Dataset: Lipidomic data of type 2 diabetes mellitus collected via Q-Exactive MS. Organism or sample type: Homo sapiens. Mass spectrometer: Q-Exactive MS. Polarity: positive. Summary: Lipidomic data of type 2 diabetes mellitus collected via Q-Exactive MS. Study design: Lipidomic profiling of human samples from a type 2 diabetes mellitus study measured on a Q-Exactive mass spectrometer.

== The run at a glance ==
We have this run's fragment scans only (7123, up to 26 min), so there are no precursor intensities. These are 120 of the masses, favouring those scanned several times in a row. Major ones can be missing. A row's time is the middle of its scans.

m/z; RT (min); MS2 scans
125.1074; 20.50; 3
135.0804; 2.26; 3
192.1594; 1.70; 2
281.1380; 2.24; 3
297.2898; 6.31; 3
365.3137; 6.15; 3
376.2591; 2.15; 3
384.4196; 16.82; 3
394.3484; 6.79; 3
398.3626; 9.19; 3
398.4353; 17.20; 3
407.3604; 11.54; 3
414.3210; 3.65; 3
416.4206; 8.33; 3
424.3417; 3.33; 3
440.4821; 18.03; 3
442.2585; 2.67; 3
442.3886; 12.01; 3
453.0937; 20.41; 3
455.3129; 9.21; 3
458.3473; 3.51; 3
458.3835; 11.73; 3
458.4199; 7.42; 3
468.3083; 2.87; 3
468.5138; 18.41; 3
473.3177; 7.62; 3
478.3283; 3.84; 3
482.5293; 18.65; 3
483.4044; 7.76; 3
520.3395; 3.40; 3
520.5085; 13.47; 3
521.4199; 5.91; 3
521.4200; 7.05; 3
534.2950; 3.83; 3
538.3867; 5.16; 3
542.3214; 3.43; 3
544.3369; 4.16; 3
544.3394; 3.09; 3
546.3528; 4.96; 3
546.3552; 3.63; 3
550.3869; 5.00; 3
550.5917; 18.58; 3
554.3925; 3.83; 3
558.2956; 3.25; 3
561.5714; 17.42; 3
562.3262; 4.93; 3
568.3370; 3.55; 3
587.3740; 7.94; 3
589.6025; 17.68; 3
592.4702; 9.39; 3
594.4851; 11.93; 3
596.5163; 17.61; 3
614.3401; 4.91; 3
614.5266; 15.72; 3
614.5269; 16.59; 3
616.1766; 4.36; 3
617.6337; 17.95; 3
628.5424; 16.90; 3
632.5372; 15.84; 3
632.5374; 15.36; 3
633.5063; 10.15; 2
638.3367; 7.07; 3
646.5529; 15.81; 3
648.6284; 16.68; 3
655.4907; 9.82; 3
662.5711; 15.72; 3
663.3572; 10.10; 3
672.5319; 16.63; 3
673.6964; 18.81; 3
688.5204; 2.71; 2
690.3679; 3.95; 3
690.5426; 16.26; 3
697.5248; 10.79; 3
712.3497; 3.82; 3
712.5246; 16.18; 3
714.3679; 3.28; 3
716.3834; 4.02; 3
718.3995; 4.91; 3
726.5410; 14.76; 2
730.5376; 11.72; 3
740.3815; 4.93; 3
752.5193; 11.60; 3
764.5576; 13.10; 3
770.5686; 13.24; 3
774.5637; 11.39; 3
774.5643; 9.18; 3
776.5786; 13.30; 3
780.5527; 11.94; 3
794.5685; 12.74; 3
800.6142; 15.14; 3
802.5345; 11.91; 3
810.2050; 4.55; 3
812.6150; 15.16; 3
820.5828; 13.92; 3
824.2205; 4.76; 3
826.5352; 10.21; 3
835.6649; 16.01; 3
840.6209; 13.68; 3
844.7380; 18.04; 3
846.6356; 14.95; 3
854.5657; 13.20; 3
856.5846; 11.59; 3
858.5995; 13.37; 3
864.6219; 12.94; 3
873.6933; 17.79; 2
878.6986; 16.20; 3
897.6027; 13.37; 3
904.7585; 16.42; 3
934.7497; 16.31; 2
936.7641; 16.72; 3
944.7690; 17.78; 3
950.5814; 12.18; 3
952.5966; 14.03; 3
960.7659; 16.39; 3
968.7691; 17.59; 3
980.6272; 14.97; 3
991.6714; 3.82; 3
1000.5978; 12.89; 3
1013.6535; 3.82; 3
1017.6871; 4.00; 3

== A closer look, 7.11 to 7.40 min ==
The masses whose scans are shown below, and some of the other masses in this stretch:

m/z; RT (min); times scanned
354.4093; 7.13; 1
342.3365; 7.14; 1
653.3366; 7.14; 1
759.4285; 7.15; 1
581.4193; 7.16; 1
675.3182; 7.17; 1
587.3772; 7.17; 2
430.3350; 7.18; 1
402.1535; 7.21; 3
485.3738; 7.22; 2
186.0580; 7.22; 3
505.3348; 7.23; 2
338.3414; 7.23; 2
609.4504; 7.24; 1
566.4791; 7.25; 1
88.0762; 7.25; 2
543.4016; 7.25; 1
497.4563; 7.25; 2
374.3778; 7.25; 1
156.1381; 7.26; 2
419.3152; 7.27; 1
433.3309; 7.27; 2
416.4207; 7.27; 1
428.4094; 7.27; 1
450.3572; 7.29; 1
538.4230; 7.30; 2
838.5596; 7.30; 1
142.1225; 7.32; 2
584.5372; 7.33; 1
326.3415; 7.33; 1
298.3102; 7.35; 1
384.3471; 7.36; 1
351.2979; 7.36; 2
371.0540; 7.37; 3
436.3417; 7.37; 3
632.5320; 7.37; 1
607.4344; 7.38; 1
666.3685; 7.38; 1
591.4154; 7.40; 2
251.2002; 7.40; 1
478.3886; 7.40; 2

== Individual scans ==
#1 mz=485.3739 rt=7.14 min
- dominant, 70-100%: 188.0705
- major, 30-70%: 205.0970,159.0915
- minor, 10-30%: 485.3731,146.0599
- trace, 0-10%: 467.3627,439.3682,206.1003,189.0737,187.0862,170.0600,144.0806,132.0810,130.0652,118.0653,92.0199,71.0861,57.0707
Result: [M+H]+ of C30H48N2O3; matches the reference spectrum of CCCCCCCCCCCCCCCCCCC(=O)NC(Cc1c[nH]c2ccccc12)C(=O)O. Chain, branch and double-bond positions are not determined.
Assigned peaks:
- 118.0653 = C8H8N+
- 130.0652 = C9H8N+
- 132.0810 = C9H10N+
- 144.0806 = C10H10N+
- 146.0599 = C9H8NO+
- 159.0915 = C10H11N2+
- 170.0600 = C11H8NO+
- 187.0862 = C11H11N2O+
- 188.0705 = C11H10NO2+
- 205.0970 = C11H13N2O2+
- 439.3682 = C29H47N2O+
- 485.3731 = precursor

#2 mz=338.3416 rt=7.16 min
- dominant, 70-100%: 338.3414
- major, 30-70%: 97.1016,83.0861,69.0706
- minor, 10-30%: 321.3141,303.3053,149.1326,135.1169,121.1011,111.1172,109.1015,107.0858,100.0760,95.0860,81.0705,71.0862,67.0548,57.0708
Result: C22H44NO+; most likely C22H43NO as [M+H]+. No structure assigned. Class: Fatty Acyls.
Assigned peaks:
- 57.0708 = C4H9+
- 67.0548 = C5H7+
- 69.0706 = C5H9+
- 71.0862 = C5H11+
- 81.0705 = C6H9+
- 83.0861 = C6H11+
- 95.0860 = C7H11+
- 97.1016 = C7H13+
- 100.0760 = C5H10NO+
- 107.0858 = C8H11+
- 109.1015 = C8H13+
- 111.1172 = C8H15+
- 121.1011 = C9H13+
- 135.1169 = C10H15+
- 149.1326 = C11H17+
- 303.3053 = C22H39+
- 338.3414 = precursor

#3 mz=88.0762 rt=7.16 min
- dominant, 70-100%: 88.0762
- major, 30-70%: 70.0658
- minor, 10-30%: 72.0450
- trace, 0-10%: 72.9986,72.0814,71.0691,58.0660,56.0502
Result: C4H10NO+; most likely C4H9NO as [M+H]+. No structure assigned.
Assigned peaks:
- 70.0658 = C4H8N+
- 72.0450 = C3H6NO+
- 88.0762 = precursor

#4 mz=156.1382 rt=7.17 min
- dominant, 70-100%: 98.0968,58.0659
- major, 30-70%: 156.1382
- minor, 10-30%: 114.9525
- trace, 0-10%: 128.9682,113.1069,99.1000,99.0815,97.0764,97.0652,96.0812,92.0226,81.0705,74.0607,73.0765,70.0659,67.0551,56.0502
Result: Tentatively Triacetonamine, CC1(C)CC(=O)CC(C)(C)N1 (C9H17NO, [M+H]+).
Assigned peaks:
- 58.0659 = C3H8N+
- 96.0812 = C6H10N+
- 98.0968 = C6H12N+
- 156.1382 = precursor
Structure candidates for C9H17NO [M+H]+, most likely first:
- Triacetonamine, CC1(C)CC(=O)CC(C)(C)N1 0.66
- other 0.34

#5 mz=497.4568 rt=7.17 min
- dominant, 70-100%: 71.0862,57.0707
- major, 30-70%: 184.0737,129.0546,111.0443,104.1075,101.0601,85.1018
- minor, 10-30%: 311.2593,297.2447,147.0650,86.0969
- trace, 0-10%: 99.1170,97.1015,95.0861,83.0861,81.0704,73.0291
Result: Low-mass fragments fit 129.0546 C6H9O3+, 111.0443 C6H7O2+, 104.1075 C5H14NO+, 101.0601 C5H9O2+, 99.1170 C7H15+, 97.1015 C7H13+, 95.0861 C7H11+, 86.0969 C5H12N+, 85.1018 C6H13+, 83.0861 C6H11+, 81.0704 C6H9+, 73.0291 C3H5O2+, 71.0862 C5H11+. Often a marker: 104.1075 (choline); isomers are possible.

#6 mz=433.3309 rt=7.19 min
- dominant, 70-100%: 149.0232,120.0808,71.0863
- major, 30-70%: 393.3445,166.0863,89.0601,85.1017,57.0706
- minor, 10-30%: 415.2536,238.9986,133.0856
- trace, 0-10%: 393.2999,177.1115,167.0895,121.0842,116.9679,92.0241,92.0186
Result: Low-mass fragments fit 120.0808 C8H10N+, 92.0241 C4H2N3+, 89.0601 C4H9O2+, 85.1017 C6H13+. Often a marker: 120.0808 (phenylalanine immonium), 89.0601 (polyethylene glycol unit); isomers are possible.

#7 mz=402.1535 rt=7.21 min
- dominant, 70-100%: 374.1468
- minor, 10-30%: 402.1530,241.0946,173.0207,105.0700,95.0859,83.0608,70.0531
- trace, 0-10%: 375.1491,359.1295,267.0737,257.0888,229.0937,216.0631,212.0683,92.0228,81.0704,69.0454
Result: Low-mass fragments fit 105.0700 C8H9+, 95.0859 C7H11+, 83.0608 C4H7N2+.

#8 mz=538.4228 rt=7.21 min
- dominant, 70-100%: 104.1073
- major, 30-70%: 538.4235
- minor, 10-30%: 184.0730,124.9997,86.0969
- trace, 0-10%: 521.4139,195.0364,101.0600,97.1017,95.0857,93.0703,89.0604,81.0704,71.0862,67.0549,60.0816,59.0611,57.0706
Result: C28H61NO6P+; most likely C28H60NO6P as [M+H]+. No structure assigned.
Assigned peaks:
- 60.0816 = C3H10N+
- 86.0969 = C5H12N+
- 95.0857 = C7H11+
- 104.1073 = C5H14NO+
- 124.9997 = C2H6O4P+
- 184.0730 = C5H15NO4P+
- 538.4235 = precursor

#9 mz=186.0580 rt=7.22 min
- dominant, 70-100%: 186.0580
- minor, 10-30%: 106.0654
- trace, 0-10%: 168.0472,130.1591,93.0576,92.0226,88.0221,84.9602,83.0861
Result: Ion formula probably C8H12NO2S+.
Assigned peaks:
- 88.0221 = C3H6NS+
- 93.0576 = C6H7N+•
- 106.0654 = C7H8N+
- 168.0472 = C8H10NOS+
- 186.0580 = precursor

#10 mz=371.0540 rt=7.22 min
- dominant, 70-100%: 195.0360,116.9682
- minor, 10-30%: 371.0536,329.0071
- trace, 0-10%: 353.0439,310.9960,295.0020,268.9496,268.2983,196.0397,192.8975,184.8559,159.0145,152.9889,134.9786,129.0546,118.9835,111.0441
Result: Likely metal adduct ion.

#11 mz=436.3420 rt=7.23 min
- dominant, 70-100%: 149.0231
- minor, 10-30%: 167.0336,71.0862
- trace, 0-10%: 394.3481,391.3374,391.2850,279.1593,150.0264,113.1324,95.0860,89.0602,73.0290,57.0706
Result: C26H46NO4+; most likely C26H42O4 as [M+NH4]+. No structure assigned. Class: Benzene and substituted derivatives.
Assigned peaks:
- 57.0706 = C4H9+
- 71.0862 = C5H11+
- 149.0231 = C8H5O3+
- 167.0336 = C8H7O4+
- 279.1593 = C16H23O4+
Structure candidates for C26H42O4 [M+NH4]+, most likely first:
- Dinonyl phthalate, CCCCCCCCCOC(=O)c1ccccc1C(=O)OCCCCCCCCC 0.11
- Octyl decyl phthalate, CCCCCCCCCCOC(=O)c1ccccc1C(=O)OCCCCCCCC 0.05
- 1-O-heptyl 2-O-undecyl benzene-1,2-dicarboxylate, CCCCCCCCCCCOC(=O)c1ccccc1C(=O)OCCCCCCC 0.04
- bis(2-ethylheptyl) benzene-1,2-dicarboxylate, CCCCCC(CC)COC(=O)c1ccccc1C(=O)OCC(CC)CCCCC 0.03
- other 0.77

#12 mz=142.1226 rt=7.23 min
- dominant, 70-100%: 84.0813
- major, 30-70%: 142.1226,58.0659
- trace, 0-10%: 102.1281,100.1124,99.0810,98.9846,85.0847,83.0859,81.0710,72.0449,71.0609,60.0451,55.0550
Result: C8H16NO+; most likely C8H15NO as [M+H]+. No structure assigned.
Assigned peaks:
- 58.0659 = C3H8N+
- 60.0451 = C2H6NO+
- 72.0449 = C3H6NO+
- 83.0859 = C6H11+
- 84.0813 = C5H10N+
- 100.1124 = C6H14N+
- 142.1226 = precursor

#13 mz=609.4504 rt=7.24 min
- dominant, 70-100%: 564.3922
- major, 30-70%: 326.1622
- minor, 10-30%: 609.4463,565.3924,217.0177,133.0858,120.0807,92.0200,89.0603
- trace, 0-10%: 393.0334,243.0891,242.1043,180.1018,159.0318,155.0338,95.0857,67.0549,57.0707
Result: Low-mass fragments fit 133.0858 C6H13O3+, 120.0807 C8H10N+, 89.0603 C4H9O2+. Often a marker: 133.0858 (polyethylene glycol unit), 120.0807 (phenylalanine immonium), 89.0603 (polyethylene glycol unit); isomers are possible.

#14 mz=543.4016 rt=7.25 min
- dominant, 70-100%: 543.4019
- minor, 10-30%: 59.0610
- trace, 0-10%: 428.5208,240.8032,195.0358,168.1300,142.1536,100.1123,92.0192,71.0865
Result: Low-mass fragments fit 100.1123 C6H14N+, 59.0610 C2H7N2+.

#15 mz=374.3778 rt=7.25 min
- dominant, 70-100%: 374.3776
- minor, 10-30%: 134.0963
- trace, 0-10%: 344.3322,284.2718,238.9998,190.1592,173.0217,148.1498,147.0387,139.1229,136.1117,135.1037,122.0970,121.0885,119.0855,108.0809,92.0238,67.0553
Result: Ion formula C26H48N+; adduct and structure open.
Assigned peaks:
- 108.0809 = C7H10N+
- 119.0855 = C9H11+
- 121.0885 = C8H11N+•
- 122.0970 = C8H12N+
- 134.0963 = C9H12N+
- 136.1117 = C9H14N+
- 190.1592 = C13H20N+
- 344.3322 = C24H42N+
- 374.3776 = precursor

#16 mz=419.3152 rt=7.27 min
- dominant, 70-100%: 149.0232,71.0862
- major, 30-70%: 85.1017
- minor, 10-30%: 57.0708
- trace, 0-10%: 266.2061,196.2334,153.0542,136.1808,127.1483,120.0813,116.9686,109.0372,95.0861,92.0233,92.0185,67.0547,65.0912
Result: C26H43O4+; most likely C26H42O4 as [M+H]+. No structure assigned. Class: Benzene and substituted derivatives.
Assigned peaks:
- 57.0708 = C4H9+
- 71.0862 = C5H11+
- 85.1017 = C6H13+
- 127.1483 = C9H19+
- 149.0232 = C8H5O3+

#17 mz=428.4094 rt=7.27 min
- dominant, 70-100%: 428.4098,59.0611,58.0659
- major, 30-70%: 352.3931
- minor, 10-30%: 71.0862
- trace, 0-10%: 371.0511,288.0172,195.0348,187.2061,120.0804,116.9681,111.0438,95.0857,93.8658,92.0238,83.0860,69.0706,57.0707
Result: Ion formula C26H54NO3+; adduct and structure open.

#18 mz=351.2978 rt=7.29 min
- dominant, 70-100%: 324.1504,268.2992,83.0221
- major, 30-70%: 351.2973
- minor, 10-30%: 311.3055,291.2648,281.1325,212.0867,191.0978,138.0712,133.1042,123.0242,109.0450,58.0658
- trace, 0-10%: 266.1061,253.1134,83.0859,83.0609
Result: Low-mass fragments fit 83.0859 C6H11+, 83.0609 C4H7N2+.

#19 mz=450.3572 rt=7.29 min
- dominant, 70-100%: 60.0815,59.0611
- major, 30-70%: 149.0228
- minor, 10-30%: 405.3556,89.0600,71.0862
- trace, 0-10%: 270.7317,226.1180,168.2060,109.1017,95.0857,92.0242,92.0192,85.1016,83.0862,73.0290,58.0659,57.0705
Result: Ion formula C27H48NO4+; adduct and structure open. This ion alone may not settle the call.
Assigned peaks:
- 57.0705 = C4H9+
- 71.0862 = C5H11+
- 73.0290 = C3H5O2+
- 83.0862 = C6H11+
- 85.1016 = C6H13+
- 95.0857 = C7H11+
- 109.1017 = C8H13+
- 149.0228 = C8H5O3+

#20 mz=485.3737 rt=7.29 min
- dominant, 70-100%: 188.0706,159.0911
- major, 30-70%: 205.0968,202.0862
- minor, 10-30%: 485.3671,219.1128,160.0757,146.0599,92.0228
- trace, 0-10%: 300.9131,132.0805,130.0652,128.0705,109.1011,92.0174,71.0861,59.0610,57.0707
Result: [M+H]+ of C30H48N2O3; a weak lead is 3-(1H-indol-3-yl)-2-(nonadecanoylamino)propanoic acid, CCCCCCCCCCCCCCCCCCC(=O)NC(Cc1c[nH]c2ccccc12)C(=O)O or something close to it. The candidate was generated in silico. Class: Carboxylic acids and derivatives.
Assigned peaks:
- 57.0707 = C4H9+
- 59.0610 = C2H7N2+
- 71.0861 = C5H11+
- 109.1011 = C8H13+
- 128.0705 = C6H10NO2+
- 130.0652 = C9H8N+
- 132.0805 = C9H10N+
- 146.0599 = C9H8NO+
- 159.0911 = C10H11N2+
- 160.0757 = C10H10NO+
- 188.0706 = C11H10NO2+
- 202.0862 = C12H12NO2+
- 205.0968 = C11H13N2O2+
- 219.1128 = C12H15N2O2+

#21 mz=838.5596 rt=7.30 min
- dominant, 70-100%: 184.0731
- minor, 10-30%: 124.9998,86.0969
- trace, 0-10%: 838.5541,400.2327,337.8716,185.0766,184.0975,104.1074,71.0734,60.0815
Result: Low-mass fragments fit 86.0969 C5H12N+, 60.0815 C3H10N+.

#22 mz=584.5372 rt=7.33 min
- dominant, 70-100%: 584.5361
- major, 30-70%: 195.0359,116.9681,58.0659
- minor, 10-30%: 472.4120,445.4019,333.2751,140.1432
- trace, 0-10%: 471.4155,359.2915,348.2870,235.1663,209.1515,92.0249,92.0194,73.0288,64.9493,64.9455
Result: Low-mass fragments fit 140.1432 C9H18N+, 73.0288 C3H5O2+.

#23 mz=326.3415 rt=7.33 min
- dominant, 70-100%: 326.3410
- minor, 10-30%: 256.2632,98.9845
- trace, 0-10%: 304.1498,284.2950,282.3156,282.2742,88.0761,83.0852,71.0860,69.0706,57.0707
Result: [M+H]+ of C21H43NO; a weak lead is N-(3-methylbutyl)hexadecanamide, CCCCCCCCCCCCCCCC(=O)NCCC(C)C or something close to it.
Assigned peaks:
- 57.0707 = C4H9+
- 69.0706 = C5H9+
- 71.0860 = C5H11+
- 83.0852 = C6H11+
- 88.0761 = C4H10NO+
- 256.2632 = C16H34NO+
- 282.3156 = C19H40N+
- 284.2950 = C18H38NO+
- 326.3410 = precursor
Structure candidates for C21H43NO [M+H]+, most likely first:
- N-(3-methylbutyl)hexadecanamide, CCCCCCCCCCCCCCCC(=O)NCCC(C)C 0.27
- amylamine-C16:0, CCCCCCCCCCCCCCCC(=O)NCCCCC 0.05
- CCCCCCCCCCCCCCCC(=O)NCC(C)CC (in silico) 0.03
- other 0.65

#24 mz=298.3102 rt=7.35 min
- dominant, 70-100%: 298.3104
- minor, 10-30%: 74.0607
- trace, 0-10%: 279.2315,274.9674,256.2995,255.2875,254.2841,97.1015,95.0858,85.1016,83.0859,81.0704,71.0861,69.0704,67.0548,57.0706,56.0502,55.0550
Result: Ion formula C19H40NO+; adduct and structure open.
Assigned peaks:
- 56.0502 = C3H6N+
- 57.0706 = C4H9+
- 67.0548 = C5H7+
- 69.0704 = C5H9+
- 71.0861 = C5H11+
- 74.0607 = C3H8NO+
- 81.0704 = C6H9+
- 83.0859 = C6H11+
- 85.1016 = C6H13+
- 95.0858 = C7H11+
- 254.2841 = C17H36N+
- 256.2995 = C17H38N+
- 298.3104 = precursor

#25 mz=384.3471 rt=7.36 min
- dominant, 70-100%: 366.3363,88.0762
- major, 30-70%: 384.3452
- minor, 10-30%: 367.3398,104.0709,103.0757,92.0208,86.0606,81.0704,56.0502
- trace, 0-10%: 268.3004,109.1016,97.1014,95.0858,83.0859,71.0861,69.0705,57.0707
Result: C23H46NO3+; most likely C23H45NO3 as [M+H]+. No structure assigned.
Assigned peaks:
- 56.0502 = C3H6N+
- 57.0707 = C4H9+
- 71.0861 = C5H11+
- 81.0704 = C6H9+
- 83.0859 = C6H11+
- 86.0606 = C4H8NO+
- 88.0762 = C4H10NO+
- 95.0858 = C7H11+
- 103.0757 = C5H11O2+
- 104.0709 = C4H10NO2+
- 109.1016 = C8H13+
- 268.3004 = C18H38N+
- 366.3363 = C23H44NO2+
- 384.3452 = precursor
Structure candidates for C23H45NO3 [M+H]+, most likely first:
- Serinolamide A, CCCCCCCCCCCCCC=CCCC(=O)N(C)C(CO)COC 0.35
- 1-[bis(2-hydroxyethyl)amino]nonadec-10-en-2-one, CCCCCCCCC=CCCCCCCCC(=O)CN(CCO)CCO 0.06
- other 0.59

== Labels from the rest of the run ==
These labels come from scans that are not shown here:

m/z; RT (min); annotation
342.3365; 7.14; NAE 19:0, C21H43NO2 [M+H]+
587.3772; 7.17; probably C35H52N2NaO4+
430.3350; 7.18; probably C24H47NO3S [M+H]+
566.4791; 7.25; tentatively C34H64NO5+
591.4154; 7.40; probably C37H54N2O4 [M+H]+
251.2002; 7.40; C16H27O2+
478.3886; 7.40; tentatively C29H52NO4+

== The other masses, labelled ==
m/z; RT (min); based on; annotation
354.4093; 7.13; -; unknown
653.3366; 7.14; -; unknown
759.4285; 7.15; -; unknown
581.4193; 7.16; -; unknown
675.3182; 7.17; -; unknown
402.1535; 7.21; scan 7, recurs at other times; unknown (perhaps background, or a peak's tail)
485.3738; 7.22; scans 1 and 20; putatively CCCCCCCCCCCCCCCCCCC(=O)NC(Cc1c[nH]c2ccccc12)C(=O)O or an isomer, C30H48N2O3 [M+H]+
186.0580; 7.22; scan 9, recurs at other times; tentatively C8H12NO2S+ (perhaps background, or a peak's tail)
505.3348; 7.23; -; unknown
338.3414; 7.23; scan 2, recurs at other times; probably C22H43NO [M+H]+ (perhaps background, or a peak's tail)
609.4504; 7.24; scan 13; unknown
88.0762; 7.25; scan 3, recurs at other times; probably C4H9NO [M+H]+ (perhaps background, or a peak's tail)
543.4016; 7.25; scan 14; unknown
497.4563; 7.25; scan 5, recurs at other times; unknown (perhaps background, or a peak's tail)
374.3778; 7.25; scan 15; C26H48N+
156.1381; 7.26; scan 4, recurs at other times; tentatively Triacetonamine, C9H17NO [M+H]+, usually a lab contaminant (perhaps background, or a peak's tail)
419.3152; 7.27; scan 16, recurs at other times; probably C26H42O4 [M+H]+ (perhaps background, or a peak's tail)
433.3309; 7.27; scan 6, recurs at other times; unknown (perhaps background, or a peak's tail)
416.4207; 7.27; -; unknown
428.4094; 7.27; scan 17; probably C26H54NO3+
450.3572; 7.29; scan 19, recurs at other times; probably C27H48NO4+ (perhaps background, or a peak's tail)
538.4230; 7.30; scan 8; probably C28H60NO6P [M+H]+
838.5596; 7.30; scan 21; unknown
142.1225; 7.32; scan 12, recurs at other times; probably C8H15NO [M+H]+ (perhaps background, or a peak's tail)
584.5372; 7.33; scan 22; unknown
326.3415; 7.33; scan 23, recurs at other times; tentatively N-(3-methylbutyl)hexadecanamide or an isomer, C21H43NO [M+H]+ (perhaps background, or a peak's tail)
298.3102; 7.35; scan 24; C19H40NO+
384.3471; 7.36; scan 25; probably C23H45NO3 [M+H]+
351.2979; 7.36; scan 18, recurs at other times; unknown (perhaps background, or a peak's tail)
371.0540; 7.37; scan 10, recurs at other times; probably a metal adduct ion (perhaps background, or a peak's tail)
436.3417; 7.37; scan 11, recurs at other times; probably C26H42O4 [M+NH4]+ (perhaps background, or a peak's tail)
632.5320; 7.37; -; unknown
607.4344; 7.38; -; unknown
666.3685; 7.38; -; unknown